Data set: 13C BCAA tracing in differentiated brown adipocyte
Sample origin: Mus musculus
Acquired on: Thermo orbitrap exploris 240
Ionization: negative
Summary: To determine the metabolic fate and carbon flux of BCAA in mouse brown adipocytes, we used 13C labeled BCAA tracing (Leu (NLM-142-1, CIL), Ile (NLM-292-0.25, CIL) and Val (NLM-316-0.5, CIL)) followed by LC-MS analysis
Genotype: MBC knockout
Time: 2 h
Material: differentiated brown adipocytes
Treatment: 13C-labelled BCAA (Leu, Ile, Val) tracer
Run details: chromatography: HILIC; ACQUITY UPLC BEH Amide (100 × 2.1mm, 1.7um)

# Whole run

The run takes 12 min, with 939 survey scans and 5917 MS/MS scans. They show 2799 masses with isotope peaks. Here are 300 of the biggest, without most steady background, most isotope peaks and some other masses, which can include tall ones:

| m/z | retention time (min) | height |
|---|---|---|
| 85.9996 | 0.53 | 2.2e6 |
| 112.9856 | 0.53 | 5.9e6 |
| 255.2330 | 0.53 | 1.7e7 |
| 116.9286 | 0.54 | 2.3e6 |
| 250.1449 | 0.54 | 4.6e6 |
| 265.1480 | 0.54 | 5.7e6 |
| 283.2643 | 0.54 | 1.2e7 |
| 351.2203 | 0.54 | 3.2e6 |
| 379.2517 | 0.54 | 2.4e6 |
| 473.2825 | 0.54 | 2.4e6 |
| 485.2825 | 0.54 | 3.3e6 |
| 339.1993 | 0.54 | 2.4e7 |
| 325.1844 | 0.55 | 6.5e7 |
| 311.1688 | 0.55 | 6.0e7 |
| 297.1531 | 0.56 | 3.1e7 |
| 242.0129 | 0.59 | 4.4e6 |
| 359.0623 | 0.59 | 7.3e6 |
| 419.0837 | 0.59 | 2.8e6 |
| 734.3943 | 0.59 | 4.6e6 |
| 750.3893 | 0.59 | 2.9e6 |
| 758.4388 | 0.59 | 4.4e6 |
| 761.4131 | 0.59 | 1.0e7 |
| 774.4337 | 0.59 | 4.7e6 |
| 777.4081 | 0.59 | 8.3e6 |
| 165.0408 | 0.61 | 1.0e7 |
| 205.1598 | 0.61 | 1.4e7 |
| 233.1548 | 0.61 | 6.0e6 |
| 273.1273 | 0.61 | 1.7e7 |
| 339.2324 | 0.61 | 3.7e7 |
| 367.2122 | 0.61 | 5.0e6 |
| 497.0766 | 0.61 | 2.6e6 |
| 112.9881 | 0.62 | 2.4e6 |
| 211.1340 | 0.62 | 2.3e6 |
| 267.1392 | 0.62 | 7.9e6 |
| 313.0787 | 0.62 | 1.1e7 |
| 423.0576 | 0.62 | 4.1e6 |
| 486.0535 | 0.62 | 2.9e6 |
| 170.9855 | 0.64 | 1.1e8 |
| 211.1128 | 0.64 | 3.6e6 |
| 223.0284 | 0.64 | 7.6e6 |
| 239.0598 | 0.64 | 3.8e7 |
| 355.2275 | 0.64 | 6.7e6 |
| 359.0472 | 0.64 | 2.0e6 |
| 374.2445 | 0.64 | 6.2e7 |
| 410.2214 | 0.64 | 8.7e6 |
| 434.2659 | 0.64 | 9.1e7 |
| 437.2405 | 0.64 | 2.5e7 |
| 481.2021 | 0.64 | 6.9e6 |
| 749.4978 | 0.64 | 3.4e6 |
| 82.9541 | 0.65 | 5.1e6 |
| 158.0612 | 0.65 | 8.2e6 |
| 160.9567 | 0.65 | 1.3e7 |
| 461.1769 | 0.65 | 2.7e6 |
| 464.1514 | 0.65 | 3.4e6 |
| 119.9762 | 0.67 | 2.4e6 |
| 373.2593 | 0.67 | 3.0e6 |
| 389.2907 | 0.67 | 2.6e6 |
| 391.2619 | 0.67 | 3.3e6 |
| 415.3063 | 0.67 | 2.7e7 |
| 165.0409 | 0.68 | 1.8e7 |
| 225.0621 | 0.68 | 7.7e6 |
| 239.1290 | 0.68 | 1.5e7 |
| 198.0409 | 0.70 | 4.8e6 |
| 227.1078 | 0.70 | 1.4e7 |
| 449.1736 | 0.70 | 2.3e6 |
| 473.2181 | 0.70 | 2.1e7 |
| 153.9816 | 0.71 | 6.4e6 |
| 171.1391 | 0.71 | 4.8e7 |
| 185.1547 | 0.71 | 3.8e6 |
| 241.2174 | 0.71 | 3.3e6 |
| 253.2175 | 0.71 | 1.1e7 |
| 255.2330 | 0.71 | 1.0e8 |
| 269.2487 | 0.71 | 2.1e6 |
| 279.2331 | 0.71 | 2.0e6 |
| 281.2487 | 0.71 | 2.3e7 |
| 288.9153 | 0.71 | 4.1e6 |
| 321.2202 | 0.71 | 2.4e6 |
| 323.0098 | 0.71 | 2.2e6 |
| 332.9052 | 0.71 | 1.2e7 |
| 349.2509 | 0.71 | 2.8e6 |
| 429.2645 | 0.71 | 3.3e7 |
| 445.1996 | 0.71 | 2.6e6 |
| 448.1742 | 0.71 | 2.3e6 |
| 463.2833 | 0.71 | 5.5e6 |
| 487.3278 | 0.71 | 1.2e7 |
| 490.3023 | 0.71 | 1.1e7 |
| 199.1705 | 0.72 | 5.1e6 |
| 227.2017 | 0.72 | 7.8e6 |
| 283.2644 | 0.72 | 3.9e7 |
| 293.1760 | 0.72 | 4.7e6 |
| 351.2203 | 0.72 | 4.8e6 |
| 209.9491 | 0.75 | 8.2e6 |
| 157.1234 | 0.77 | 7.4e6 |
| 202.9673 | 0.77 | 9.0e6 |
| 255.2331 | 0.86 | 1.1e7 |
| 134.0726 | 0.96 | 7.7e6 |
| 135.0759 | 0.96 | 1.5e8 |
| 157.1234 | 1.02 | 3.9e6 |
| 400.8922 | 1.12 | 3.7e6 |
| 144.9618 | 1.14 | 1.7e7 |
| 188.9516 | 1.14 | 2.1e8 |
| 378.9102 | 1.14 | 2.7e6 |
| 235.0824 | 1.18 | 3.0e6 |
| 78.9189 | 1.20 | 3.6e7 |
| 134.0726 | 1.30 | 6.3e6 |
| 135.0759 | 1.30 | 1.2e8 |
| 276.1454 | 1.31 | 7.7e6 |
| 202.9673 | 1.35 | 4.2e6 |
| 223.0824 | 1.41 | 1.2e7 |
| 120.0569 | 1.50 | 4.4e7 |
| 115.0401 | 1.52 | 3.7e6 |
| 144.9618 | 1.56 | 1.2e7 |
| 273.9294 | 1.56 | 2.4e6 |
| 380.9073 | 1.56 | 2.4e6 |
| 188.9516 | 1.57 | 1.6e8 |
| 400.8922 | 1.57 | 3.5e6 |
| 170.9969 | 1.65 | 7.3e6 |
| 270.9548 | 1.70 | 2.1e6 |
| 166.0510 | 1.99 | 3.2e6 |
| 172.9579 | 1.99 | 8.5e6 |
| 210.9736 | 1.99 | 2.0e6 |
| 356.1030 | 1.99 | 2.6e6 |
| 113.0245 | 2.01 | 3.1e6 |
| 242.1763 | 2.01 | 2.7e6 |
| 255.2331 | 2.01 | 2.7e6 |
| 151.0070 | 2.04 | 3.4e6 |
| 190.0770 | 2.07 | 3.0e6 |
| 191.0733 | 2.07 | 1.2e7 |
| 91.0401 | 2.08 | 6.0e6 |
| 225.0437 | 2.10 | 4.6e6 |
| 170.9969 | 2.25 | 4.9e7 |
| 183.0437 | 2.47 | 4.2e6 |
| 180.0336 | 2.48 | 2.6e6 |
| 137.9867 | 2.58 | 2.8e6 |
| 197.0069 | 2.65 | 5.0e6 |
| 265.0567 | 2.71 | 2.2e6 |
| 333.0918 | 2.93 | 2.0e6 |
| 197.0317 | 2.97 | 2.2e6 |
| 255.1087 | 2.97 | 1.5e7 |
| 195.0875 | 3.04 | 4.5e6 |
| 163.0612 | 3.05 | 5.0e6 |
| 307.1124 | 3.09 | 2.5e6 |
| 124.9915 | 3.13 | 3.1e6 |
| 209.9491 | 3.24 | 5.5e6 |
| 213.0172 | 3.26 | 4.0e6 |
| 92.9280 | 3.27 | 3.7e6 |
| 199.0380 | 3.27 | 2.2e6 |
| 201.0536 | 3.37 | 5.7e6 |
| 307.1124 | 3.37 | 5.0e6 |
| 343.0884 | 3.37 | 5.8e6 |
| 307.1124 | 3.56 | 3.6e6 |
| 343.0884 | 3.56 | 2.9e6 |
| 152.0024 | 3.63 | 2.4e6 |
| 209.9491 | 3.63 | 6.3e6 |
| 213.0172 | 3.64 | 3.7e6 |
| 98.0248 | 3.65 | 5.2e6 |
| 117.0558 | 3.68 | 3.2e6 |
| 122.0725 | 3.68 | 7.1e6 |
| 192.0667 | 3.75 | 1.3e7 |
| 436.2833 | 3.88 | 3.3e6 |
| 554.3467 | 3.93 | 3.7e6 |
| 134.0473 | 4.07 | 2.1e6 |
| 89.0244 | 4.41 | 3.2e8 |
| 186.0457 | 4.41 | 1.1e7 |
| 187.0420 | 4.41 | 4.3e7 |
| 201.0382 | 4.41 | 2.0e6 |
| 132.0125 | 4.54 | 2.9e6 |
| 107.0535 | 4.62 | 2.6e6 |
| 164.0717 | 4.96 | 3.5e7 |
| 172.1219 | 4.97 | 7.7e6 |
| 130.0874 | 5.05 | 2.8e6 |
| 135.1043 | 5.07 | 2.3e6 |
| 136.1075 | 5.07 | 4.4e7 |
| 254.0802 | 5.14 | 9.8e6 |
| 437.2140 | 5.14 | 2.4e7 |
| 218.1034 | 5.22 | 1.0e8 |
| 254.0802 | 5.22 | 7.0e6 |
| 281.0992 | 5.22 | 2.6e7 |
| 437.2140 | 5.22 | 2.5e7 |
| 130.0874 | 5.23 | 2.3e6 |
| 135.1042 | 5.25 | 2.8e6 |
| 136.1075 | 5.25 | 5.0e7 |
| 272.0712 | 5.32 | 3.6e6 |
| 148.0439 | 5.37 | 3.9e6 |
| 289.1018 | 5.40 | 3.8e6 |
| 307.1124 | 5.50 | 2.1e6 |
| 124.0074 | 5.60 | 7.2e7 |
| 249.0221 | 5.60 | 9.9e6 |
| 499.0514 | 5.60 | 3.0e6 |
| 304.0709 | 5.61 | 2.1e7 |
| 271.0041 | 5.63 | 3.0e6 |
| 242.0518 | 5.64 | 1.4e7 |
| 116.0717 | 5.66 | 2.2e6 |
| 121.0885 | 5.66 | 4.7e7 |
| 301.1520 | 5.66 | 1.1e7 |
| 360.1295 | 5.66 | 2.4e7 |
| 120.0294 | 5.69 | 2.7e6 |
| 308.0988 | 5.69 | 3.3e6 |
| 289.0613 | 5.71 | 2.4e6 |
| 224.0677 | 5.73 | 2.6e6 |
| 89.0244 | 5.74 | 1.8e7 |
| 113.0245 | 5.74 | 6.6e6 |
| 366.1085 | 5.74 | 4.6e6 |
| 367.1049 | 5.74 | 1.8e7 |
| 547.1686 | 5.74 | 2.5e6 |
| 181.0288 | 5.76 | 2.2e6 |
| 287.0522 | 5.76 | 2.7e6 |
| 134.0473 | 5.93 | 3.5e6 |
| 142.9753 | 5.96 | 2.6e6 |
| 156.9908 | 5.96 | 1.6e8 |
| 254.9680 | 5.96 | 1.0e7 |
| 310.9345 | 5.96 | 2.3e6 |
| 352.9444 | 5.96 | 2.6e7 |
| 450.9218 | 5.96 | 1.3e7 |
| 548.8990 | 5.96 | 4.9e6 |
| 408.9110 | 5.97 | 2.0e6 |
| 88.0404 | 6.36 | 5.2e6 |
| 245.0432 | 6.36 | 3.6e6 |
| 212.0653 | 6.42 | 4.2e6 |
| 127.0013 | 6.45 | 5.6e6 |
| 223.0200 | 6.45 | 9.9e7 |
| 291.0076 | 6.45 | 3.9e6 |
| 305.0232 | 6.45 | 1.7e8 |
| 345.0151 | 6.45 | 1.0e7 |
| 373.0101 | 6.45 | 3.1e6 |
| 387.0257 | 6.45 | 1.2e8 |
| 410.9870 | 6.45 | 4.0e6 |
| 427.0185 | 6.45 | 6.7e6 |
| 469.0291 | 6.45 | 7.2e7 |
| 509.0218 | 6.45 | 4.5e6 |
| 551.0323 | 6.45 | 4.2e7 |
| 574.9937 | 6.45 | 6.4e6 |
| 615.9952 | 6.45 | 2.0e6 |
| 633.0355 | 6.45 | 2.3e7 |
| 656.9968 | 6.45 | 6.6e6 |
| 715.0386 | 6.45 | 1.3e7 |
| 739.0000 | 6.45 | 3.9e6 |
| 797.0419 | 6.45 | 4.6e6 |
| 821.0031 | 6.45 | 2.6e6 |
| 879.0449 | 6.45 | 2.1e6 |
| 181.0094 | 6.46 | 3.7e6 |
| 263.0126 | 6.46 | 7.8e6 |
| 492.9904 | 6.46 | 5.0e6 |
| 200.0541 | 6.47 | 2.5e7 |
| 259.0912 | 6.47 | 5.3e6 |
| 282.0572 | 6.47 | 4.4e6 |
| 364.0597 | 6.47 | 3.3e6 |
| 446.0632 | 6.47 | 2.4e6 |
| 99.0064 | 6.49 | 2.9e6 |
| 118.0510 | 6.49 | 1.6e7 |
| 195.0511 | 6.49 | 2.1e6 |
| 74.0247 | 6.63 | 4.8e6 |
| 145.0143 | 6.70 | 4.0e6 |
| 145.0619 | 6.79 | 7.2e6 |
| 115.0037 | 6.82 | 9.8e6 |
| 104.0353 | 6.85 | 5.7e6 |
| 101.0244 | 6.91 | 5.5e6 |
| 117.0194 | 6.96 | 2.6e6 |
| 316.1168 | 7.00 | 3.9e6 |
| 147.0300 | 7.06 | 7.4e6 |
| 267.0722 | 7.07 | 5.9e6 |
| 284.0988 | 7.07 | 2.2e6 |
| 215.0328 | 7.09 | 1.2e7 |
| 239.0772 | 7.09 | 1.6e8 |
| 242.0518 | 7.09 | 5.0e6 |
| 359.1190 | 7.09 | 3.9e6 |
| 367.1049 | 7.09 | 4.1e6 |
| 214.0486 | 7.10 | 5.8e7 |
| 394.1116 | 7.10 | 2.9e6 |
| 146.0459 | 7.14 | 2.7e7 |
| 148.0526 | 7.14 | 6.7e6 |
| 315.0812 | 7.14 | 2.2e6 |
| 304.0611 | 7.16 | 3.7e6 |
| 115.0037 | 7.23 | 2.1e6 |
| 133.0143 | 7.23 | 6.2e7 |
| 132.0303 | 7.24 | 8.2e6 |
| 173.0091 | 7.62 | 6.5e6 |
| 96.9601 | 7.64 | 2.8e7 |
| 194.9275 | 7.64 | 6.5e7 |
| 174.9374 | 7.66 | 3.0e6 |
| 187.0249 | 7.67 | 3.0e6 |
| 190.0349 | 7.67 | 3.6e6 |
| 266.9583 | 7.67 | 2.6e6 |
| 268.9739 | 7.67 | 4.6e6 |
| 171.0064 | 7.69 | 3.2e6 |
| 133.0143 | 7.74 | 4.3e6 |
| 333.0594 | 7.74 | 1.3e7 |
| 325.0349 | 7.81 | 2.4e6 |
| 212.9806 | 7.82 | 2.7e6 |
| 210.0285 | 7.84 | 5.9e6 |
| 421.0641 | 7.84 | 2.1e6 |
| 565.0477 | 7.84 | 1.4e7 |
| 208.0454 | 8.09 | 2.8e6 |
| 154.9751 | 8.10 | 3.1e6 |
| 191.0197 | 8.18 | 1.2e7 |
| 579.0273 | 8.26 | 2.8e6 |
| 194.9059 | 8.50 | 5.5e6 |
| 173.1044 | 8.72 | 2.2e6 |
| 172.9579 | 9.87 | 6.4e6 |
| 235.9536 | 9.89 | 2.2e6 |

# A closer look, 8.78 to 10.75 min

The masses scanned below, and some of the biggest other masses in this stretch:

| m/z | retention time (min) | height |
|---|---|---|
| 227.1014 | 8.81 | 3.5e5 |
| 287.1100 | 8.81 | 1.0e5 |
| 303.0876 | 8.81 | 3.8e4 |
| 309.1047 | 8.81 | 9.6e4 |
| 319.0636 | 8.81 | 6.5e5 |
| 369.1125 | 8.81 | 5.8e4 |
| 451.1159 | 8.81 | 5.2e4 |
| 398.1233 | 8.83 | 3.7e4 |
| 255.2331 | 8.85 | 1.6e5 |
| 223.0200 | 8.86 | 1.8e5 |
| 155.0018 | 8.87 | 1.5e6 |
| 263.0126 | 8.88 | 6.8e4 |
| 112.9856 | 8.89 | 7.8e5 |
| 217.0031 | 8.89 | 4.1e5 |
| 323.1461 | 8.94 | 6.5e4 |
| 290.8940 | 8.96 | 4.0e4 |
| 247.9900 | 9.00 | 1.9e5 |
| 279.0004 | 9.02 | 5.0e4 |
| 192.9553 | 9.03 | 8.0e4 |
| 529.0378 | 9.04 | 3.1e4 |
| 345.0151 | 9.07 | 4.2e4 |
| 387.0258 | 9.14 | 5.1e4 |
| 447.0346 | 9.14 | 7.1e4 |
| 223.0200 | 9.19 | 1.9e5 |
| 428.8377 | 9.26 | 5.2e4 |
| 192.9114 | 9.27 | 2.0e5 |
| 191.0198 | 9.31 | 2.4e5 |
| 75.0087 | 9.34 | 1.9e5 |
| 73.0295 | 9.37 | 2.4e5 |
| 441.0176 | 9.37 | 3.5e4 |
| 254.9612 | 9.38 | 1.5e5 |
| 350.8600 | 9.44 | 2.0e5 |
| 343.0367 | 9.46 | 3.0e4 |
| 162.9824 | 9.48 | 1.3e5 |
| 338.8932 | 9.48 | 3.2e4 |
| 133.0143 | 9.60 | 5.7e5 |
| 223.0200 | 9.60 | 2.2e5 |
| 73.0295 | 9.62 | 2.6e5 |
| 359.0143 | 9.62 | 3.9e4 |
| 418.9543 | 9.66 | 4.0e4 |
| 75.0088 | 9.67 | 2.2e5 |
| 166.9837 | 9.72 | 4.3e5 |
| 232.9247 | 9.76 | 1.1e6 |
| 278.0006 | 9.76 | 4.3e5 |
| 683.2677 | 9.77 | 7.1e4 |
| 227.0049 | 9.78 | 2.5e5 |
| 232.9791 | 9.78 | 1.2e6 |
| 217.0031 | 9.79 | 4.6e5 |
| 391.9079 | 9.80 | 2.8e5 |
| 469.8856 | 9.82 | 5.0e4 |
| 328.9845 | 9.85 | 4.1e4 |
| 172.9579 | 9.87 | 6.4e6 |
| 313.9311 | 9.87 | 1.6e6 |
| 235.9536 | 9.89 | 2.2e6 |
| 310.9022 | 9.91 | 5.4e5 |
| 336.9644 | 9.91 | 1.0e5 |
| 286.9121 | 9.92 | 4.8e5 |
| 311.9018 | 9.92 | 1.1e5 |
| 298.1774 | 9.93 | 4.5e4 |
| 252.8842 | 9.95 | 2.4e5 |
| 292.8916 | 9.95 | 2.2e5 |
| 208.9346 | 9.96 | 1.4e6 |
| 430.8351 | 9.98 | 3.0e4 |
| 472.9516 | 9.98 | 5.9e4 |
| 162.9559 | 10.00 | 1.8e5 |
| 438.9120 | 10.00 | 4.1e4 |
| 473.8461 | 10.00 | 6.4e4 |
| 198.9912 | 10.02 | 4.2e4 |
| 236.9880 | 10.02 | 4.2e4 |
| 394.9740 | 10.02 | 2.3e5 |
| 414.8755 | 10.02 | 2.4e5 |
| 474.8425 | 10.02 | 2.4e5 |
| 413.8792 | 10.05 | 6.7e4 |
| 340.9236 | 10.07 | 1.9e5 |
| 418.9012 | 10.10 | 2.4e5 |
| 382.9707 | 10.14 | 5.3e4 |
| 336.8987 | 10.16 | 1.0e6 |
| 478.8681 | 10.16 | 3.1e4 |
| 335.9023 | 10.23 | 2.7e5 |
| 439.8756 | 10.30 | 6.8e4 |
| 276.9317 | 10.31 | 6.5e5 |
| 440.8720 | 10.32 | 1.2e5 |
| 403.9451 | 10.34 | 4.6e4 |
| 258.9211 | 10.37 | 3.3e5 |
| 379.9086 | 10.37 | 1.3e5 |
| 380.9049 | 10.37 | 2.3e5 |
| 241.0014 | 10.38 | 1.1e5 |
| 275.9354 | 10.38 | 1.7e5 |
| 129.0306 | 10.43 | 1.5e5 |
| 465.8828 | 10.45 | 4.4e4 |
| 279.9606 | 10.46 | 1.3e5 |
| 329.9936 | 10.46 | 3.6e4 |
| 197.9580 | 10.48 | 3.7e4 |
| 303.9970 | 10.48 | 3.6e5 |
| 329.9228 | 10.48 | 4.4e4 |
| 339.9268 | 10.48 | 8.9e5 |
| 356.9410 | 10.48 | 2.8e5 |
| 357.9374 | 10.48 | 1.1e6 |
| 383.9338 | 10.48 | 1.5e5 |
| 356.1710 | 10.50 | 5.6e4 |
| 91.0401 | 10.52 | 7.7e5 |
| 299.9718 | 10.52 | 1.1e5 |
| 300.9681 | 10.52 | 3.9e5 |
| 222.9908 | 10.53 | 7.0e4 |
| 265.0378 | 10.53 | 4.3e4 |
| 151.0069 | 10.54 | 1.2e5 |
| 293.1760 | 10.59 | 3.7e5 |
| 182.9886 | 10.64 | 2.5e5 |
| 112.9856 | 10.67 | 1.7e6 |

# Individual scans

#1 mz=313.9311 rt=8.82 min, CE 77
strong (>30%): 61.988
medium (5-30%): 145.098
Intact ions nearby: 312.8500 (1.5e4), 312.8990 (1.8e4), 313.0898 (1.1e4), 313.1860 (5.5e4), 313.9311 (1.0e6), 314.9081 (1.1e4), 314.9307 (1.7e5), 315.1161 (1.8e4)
Reads as inorganic or metal-containing ion. This scan alone may not settle the call.

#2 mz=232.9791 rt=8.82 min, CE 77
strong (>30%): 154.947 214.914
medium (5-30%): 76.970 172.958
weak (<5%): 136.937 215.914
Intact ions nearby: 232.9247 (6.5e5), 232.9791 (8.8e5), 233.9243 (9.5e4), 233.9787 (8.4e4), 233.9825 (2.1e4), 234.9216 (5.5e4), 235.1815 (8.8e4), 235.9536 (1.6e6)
Reads as inorganic or metal-containing ion.

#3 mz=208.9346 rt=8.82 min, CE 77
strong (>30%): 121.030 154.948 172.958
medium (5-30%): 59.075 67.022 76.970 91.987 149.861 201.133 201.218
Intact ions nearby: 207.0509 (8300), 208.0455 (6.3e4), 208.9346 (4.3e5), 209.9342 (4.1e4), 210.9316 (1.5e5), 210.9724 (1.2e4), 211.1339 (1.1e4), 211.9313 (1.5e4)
Reads as inorganic or metal-containing ion.

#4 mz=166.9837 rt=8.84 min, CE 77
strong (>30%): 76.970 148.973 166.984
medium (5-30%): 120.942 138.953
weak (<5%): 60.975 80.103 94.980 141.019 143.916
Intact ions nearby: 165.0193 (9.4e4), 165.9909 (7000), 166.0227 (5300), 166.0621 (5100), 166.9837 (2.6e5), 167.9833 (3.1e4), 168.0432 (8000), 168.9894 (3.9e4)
Reads as inorganic or metal-containing ion.

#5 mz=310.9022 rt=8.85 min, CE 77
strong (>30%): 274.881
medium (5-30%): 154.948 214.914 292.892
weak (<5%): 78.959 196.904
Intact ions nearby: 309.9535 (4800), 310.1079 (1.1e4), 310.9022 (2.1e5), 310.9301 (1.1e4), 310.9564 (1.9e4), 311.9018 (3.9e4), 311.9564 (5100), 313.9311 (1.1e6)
Reads as inorganic or metal-containing ion.

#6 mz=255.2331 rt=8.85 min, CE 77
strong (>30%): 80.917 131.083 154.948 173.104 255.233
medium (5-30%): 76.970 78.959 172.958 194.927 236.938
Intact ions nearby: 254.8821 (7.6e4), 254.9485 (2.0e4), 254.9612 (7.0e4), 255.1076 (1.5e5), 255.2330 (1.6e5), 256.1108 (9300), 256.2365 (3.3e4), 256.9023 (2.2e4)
Best ion formula, uncertain: C16H31O2-. Much of the strong signal is not assigned to this ion. The spectrum may be mixed.

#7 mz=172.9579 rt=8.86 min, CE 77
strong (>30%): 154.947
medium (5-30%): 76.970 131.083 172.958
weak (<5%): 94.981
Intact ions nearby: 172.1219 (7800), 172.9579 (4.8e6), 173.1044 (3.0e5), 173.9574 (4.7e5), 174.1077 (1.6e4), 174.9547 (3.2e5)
Reads as inorganic or metal-containing ion.

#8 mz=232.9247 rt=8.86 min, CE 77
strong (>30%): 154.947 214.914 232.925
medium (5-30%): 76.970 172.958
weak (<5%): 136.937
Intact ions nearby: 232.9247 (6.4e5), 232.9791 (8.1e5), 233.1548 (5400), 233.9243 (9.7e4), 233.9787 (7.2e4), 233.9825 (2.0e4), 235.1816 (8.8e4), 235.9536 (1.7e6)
Reads as inorganic or metal-containing ion. The spectrum may be mixed.

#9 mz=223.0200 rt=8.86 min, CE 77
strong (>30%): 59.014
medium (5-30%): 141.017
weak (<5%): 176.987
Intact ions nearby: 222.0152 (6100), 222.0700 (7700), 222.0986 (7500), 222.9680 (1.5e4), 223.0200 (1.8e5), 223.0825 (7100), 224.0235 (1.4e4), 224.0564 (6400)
Reads as salt cluster ion (C6H9O6Na2-). This scan alone may not settle the call.

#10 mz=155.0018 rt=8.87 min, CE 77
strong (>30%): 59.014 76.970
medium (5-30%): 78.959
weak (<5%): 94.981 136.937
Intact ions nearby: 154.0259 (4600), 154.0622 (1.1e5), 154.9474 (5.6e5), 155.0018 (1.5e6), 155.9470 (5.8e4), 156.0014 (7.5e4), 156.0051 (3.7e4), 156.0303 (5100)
Reads as inorganic or metal-containing ion. This scan alone may not settle the call.

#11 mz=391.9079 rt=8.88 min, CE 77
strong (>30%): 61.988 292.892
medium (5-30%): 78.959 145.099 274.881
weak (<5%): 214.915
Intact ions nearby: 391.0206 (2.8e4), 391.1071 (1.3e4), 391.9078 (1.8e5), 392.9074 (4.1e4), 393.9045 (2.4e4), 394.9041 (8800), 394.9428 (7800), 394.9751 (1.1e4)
Reads as inorganic or metal-containing ion.

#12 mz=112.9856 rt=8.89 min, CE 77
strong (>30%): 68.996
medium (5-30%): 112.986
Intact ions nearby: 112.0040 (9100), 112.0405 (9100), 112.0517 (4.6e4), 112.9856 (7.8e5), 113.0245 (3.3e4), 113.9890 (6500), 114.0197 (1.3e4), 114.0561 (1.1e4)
Likely Trifluoroacetic acid, O=C(O)C(F)(F)F (C2HF3O2, [M-H]-). Class: Carboxylic acids and derivatives.
Candidates for C2HF3O2 [M-H]-, with the chance of each: Trifluoroacetic acid, O=C(O)C(F)(F)F, p=0.82 | not listed, p=0.18
Peaks: 68.996 CF3- loss of CO2 | 112.986 C2F3O2- precursor

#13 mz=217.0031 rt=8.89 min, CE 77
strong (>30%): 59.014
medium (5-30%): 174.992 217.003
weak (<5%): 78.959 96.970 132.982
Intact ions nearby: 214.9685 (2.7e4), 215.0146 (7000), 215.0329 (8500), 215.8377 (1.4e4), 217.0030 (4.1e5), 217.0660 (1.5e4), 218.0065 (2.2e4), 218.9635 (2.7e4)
Mass differences fit C2H2O to 174.992. Fragments with one fitting formula: 59.014 C2H3O2-. Formula candidates: C4H11O6P2-, score 0.22. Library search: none.

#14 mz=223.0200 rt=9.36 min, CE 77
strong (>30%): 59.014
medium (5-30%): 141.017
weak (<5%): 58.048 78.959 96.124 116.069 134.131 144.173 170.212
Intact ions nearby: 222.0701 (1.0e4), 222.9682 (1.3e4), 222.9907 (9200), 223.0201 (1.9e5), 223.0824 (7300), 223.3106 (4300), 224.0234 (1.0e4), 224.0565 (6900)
Reads as salt cluster ion (C6H9O6Na2-).

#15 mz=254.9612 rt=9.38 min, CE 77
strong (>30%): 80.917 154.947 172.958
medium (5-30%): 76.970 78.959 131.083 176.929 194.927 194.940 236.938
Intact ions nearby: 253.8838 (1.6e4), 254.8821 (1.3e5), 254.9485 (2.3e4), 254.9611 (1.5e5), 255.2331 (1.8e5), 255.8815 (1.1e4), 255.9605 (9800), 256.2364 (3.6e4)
Reads as inorganic or metal-containing ion. The spectrum may be mixed.

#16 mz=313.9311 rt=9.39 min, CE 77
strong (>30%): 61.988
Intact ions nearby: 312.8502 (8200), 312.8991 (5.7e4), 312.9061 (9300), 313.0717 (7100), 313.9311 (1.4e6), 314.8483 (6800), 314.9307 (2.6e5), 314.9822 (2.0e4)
Reads as inorganic or metal-containing ion.

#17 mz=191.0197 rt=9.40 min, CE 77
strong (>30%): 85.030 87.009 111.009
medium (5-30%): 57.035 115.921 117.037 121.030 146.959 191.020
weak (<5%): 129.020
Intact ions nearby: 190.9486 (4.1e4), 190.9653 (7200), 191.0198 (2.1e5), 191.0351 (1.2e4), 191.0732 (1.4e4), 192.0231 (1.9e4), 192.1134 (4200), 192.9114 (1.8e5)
Level 2: Citric acid | C6H8O7 | [M-H]- | O=C(O)CC(O)(CC(=O)O)C(=O)O.
Peaks: 57.035 C3H5O- | 85.030 C4H5O2- | 87.009 C3H3O3- | 111.009 C5H3O3- loss of CH4O4 | 129.020 C5H5O4- loss of CH2O3 | 191.020 C6H7O7- precursor

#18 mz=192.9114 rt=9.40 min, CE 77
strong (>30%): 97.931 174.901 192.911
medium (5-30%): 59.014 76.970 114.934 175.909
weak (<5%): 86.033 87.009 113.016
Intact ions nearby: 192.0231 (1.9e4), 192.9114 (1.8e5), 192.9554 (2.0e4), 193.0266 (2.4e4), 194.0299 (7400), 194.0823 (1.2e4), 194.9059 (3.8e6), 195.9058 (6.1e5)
Reads as inorganic or metal-containing ion.

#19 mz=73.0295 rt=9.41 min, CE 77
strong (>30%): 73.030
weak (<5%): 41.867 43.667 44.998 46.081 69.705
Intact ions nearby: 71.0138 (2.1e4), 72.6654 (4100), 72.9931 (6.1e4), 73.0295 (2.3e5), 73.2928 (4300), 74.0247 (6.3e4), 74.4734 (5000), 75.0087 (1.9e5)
The ion is C3H5O2-. This scan alone may not settle the call.
Candidates for C3H6O2 [M-H]-, with the chance of each: propionate, CCC(=O)O, p=0.26 | not listed, p=0.74
Peaks: 44.998 CHO2- loss of C2H4 | 73.030 C3H5O2- precursor

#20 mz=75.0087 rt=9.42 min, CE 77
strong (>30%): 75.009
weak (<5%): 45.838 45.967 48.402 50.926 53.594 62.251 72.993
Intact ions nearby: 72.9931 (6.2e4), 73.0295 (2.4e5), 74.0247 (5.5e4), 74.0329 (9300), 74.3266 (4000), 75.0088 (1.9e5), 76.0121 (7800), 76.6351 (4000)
Ion C2H3O3-, likely [M-H]- of C2H4O3; structure open.

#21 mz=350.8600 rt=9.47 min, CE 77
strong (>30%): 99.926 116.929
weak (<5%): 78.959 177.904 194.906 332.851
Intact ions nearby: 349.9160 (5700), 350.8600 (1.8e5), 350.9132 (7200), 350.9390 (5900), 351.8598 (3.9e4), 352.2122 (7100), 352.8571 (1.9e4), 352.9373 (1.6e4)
Reads as inorganic or metal-containing ion.

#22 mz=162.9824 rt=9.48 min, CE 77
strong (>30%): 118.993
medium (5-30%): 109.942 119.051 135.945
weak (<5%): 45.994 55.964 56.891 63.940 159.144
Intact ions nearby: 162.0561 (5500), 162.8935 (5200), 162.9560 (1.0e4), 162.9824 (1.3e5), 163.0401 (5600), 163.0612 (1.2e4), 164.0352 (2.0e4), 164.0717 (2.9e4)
C3HF5O2, seen as [M-H]-; assigned to PFPrA, O=C(O)C(F)(F)C(F)(F)F.
Candidates for C3HF5O2 [M-H]-, with the chance of each: PFPrA, O=C(O)C(F)(F)C(F)(F)F, p=0.92 | not listed, p=0.08
Peaks: 118.993 C2F5- loss of CO2

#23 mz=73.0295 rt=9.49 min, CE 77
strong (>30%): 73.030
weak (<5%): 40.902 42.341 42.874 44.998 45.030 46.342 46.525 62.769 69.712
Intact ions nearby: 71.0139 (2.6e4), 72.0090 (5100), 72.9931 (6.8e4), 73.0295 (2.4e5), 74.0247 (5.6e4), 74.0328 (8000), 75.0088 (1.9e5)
The ion is C3H5O2-. This scan alone may not settle the call.

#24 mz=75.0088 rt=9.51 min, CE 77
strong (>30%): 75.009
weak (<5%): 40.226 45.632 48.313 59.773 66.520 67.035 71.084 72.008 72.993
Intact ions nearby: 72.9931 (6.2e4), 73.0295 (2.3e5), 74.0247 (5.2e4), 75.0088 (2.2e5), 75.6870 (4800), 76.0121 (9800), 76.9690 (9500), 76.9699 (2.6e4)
Ion C2H3O3-, likely [M-H]- of C2H4O3; structure open.

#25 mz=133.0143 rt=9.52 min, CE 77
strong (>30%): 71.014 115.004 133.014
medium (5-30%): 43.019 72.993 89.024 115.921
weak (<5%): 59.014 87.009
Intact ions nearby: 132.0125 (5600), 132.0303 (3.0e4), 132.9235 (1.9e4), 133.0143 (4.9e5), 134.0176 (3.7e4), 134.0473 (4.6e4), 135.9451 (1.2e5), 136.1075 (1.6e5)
[M-H]-, C4H6O5, O=C(O)CC(O)C(=O)O, Malic acid [level 2].
Peaks: 43.019 C2H3O- loss of C2H2O4 | 59.014 C2H3O2- acetate or sugar cross-ring ion | 71.014 C3H3O2- loss of CH2O3 | 72.993 C2HO3- loss of C2H4O2 | 87.009 C3H3O3- loss of CH2O2 | 89.024 C3H5O3- loss of CO2 | 115.004 C4H3O4- loss of H2O | 133.014 C4H5O5- precursor

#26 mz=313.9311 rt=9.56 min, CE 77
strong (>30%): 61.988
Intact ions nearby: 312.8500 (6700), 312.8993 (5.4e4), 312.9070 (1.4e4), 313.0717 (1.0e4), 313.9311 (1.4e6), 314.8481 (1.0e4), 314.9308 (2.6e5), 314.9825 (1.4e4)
Reads as inorganic or metal-containing ion.

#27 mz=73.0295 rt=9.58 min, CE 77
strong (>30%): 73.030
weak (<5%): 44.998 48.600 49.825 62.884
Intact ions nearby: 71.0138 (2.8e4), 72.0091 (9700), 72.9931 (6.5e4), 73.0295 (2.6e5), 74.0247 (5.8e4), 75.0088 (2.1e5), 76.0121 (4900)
The ion is C3H5O2-. May be an in-source fragment.
Peaks: 44.998 CHO2- loss of C2H4 | 73.030 C3H5O2- precursor

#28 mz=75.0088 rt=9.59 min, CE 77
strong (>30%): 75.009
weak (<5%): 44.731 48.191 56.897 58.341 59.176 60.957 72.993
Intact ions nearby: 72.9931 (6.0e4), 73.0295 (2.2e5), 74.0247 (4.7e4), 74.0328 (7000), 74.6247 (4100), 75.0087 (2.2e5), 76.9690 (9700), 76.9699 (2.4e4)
Ion C2H3O3-, likely [M-H]- of C2H4O3; structure open.

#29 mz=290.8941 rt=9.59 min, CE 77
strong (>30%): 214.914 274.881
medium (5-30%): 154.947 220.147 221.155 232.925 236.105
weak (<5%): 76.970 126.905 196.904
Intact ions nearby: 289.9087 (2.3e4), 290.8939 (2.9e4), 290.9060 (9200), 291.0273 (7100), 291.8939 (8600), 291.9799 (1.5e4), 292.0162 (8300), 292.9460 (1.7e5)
Reads as inorganic or metal-containing ion.

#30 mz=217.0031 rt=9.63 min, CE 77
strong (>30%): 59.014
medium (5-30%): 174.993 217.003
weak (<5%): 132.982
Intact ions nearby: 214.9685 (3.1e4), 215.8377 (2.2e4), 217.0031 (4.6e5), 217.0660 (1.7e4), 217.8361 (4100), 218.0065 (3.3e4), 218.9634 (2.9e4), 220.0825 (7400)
Mass differences fit C2H2O to 174.993. Fragments with one fitting formula: 59.014 C2H3O2-. Formula candidates: C4H11O6P2-, score 0.08. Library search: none.

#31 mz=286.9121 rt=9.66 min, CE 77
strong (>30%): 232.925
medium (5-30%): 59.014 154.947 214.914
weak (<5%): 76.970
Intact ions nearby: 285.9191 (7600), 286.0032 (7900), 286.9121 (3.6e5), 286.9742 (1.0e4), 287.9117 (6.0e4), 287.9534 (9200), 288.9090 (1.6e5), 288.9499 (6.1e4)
Reads as inorganic or metal-containing ion. This scan alone may not settle the call.

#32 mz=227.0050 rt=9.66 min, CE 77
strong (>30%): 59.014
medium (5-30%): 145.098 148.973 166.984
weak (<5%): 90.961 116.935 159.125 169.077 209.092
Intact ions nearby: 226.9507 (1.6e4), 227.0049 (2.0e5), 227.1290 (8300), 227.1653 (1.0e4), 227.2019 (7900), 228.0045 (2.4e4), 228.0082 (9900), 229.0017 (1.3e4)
Mass differences fit C2H4O2 to 166.984. Formula candidates: C6H11O5S2-, score 0.13. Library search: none.

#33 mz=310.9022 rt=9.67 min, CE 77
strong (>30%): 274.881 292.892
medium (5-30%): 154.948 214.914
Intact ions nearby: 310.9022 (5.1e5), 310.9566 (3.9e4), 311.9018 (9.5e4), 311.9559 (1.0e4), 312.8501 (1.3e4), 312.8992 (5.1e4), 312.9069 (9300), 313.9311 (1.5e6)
Reads as inorganic or metal-containing ion.

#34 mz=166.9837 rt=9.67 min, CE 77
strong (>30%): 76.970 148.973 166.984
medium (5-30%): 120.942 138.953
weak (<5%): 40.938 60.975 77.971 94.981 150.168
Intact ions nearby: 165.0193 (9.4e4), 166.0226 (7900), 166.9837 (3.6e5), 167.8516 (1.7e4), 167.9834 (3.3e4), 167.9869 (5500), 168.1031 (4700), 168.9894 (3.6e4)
Reads as inorganic or metal-containing ion.

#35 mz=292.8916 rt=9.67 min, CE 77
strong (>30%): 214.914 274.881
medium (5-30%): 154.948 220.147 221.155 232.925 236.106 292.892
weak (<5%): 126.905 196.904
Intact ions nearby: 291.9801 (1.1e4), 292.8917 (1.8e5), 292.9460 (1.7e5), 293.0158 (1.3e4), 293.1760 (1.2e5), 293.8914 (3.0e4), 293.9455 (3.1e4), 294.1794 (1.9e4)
Reads as inorganic or metal-containing ion. The spectrum may be mixed.

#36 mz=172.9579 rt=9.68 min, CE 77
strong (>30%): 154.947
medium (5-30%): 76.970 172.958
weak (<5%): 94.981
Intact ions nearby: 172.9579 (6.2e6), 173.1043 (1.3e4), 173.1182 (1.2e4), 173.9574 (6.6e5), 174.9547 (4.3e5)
Reads as inorganic or metal-containing ion.

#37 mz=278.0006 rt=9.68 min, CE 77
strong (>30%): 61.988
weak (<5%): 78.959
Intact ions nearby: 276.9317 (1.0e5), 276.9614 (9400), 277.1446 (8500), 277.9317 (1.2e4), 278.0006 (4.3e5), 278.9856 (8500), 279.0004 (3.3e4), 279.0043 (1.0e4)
Formula candidates: C7H9N3O5PS-, score 0.56. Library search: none.

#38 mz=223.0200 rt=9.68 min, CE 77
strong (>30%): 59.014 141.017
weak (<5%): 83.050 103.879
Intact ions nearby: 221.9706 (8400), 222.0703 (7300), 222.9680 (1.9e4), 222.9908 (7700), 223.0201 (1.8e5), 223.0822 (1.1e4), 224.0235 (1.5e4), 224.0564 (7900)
Reads as salt cluster ion (C6H9O6Na2-). This scan alone may not settle the call.

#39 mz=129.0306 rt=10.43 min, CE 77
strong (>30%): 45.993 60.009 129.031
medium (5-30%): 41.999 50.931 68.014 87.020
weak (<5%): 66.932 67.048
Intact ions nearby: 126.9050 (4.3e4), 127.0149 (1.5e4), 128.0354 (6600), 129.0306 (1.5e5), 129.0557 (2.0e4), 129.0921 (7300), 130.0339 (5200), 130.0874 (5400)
The ion is C4H5N2O3-.
Peaks: 41.999 CNO- loss of C3H5NO2 | 60.009 CH2NO2- loss of C3H3NO | 68.014 C3H2NO- loss of CH3NO2 | 87.020 C2H3N2O2- loss of C2H2O | 129.031 C4H5N2O3- precursor

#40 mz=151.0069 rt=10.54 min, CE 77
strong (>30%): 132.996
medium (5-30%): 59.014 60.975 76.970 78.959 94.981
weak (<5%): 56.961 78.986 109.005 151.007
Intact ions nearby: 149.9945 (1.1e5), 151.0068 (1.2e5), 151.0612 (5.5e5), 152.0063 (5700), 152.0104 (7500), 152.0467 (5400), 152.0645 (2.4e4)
The ion is C4H7O4S-.
Peaks: 59.014 C2H3O2- loss of C2H4O2S | 60.975 CHOS- loss of C3H6O3 | 76.970 CHO2S- loss of C3H6O2 | 94.981 CH3O3S- loss of C3H4O | 132.996 C4H5O3S- loss of H2O | 151.007 C4H7O4S- precursor

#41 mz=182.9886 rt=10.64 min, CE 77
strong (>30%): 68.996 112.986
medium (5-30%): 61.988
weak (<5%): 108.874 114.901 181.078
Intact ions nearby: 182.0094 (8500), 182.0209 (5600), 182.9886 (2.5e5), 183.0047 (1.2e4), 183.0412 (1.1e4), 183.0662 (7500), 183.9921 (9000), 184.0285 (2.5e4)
The ion is C3HF6O2-. Class: Organooxygen compounds.
Peaks: 68.996 CF3- | 112.986 C2F3O2- loss of CHF3

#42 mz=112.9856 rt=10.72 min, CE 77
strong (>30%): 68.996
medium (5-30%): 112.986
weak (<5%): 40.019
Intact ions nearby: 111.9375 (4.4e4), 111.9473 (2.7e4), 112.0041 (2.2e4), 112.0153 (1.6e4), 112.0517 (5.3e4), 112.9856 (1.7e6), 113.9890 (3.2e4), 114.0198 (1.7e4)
The ion is C2F3O2-. Class: Carboxylic acids and derivatives. May be an in-source fragment.
Peaks: 68.996 CF3- loss of CO2 | 112.986 C2F3O2- precursor

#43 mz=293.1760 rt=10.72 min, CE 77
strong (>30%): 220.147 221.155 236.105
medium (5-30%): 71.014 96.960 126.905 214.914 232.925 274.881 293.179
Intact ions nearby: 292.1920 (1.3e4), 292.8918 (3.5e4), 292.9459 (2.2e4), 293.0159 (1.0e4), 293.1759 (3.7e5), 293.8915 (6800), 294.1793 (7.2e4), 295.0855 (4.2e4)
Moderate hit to 6-Gingerol, CCCCCC(O)CC(=O)CCc1ccc(O)c(OC)c1; C17H26O4 as [M-H]-. The formula is firmer than the structure.
Peaks: 71.014 C3H3O2- | 220.147 C14H20O2-• | 221.155 C14H21O2- loss of C3H4O2 | 236.105 C13H16O4-• | 293.179 C17H25O4- precursor

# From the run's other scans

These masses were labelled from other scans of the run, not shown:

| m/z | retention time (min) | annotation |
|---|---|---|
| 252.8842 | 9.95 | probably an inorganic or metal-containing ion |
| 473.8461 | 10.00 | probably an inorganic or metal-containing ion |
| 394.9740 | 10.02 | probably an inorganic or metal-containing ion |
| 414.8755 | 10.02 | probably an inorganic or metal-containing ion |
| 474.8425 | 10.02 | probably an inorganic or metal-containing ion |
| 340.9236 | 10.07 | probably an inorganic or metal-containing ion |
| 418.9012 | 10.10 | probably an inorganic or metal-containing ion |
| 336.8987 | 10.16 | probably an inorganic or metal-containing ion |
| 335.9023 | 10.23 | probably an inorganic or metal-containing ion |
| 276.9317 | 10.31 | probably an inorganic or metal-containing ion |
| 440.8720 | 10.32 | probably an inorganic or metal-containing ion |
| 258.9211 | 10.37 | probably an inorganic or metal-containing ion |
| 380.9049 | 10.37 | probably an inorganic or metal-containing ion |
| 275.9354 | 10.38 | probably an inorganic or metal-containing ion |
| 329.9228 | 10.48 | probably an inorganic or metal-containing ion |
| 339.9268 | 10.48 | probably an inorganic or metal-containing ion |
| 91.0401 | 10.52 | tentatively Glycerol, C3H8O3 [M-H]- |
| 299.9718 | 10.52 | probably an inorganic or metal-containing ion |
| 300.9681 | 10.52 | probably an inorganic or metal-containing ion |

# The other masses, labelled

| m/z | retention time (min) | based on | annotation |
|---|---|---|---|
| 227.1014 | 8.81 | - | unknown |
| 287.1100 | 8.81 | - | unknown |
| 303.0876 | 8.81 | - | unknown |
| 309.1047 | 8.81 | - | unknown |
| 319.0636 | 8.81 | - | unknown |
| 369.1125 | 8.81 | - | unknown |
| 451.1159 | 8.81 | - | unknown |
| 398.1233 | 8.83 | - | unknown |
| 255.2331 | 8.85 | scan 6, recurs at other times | tentatively C16H31O2- (the spectrum may be mixed) (perhaps background, or a peak's tail) |
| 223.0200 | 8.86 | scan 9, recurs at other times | probably a salt cluster ion (perhaps background, or a peak's tail) |
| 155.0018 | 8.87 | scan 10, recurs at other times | probably an inorganic or metal-containing ion (perhaps background, or a peak's tail) |
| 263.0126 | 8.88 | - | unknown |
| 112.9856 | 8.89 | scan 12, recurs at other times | likely Trifluoroacetic acid, C2HF3O2 [M-H]-, usually a lab contaminant (perhaps background, or a peak's tail) |
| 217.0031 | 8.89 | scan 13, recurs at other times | unknown (perhaps background, or a peak's tail) |
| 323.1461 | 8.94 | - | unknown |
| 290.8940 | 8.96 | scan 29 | probably an inorganic or metal-containing ion |
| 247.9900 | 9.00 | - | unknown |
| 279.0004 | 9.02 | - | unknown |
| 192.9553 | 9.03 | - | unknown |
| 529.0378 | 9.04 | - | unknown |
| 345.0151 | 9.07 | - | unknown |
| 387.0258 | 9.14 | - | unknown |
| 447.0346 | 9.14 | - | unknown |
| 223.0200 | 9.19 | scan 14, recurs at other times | probably a salt cluster ion (perhaps background, or a peak's tail) |
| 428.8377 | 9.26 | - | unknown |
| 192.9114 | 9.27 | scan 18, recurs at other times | probably an inorganic or metal-containing ion (perhaps background, or a peak's tail) |
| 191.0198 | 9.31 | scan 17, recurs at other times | putatively Citric acid, C6H8O7 [M-H]- (perhaps background, or a peak's tail) |
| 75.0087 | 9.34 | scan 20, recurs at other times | probably C2H4O3 [M-H]- (perhaps background, or a peak's tail) |
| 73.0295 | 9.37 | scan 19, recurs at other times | probably C3H5O2- (perhaps background, or a peak's tail) |
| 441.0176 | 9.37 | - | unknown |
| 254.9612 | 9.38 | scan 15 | probably an inorganic or metal-containing ion |
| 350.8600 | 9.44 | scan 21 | probably an inorganic or metal-containing ion |
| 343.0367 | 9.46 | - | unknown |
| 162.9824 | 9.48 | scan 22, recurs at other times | PFPrA, C3HF5O2 [M-H]- (perhaps background, or a peak's tail) |
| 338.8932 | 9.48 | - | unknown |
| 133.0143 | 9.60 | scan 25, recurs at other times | putatively Malic acid, C4H6O5 [M-H]- (perhaps background, or a peak's tail) |
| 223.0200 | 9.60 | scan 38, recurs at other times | probably a salt cluster ion (perhaps background, or a peak's tail) |
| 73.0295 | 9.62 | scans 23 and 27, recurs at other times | probably C3H5O2- (perhaps background, or a peak's tail) |
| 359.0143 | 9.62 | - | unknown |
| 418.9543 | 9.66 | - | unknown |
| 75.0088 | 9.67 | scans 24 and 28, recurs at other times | probably C2H4O3 [M-H]- (perhaps background, or a peak's tail) |
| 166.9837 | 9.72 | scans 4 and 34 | probably an inorganic or metal-containing ion |
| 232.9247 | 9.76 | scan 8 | probably an inorganic or metal-containing ion |
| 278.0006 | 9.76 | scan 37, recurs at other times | unknown (perhaps background, or a peak's tail) |
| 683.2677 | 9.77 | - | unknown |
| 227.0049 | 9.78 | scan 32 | unknown |
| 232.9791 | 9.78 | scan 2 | probably an inorganic or metal-containing ion |
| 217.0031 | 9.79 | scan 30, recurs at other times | unknown (perhaps background, or a peak's tail) |
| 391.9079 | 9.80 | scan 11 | probably an inorganic or metal-containing ion |
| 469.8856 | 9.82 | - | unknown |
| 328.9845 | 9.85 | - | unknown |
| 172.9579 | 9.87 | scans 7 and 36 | probably an inorganic or metal-containing ion |
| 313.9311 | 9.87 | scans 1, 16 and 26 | probably an inorganic or metal-containing ion |
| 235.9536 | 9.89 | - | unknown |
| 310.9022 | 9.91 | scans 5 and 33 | probably an inorganic or metal-containing ion |
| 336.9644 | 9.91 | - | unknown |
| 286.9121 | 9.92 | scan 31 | probably an inorganic or metal-containing ion |
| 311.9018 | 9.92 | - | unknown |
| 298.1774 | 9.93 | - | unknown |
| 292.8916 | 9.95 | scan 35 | probably an inorganic or metal-containing ion |
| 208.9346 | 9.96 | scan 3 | probably an inorganic or metal-containing ion |
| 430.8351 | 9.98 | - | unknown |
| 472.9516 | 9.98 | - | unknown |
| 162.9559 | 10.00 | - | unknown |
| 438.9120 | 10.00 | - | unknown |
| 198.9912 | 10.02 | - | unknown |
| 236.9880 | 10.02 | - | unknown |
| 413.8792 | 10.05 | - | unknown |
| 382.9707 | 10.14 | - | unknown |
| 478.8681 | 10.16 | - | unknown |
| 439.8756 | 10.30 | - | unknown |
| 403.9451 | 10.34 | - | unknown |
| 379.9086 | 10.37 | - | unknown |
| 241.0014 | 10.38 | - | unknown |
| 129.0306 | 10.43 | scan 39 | C4H5N2O3- |
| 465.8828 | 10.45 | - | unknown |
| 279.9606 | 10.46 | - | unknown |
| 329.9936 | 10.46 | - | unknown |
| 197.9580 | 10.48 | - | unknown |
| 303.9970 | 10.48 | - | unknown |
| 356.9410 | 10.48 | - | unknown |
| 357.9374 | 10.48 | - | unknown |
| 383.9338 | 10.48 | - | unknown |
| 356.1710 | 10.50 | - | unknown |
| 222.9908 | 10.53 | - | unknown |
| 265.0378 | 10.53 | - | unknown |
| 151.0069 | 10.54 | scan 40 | C4H7O4S- |
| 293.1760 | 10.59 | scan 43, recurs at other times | tentatively 6-Gingerol or an isomer, C17H26O4 [M-H]- (perhaps background, or a peak's tail) |
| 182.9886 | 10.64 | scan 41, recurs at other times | C3HF6O2- (perhaps background, or a peak's tail) |
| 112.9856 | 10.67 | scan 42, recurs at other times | C2F3O2- (perhaps background, or a peak's tail) |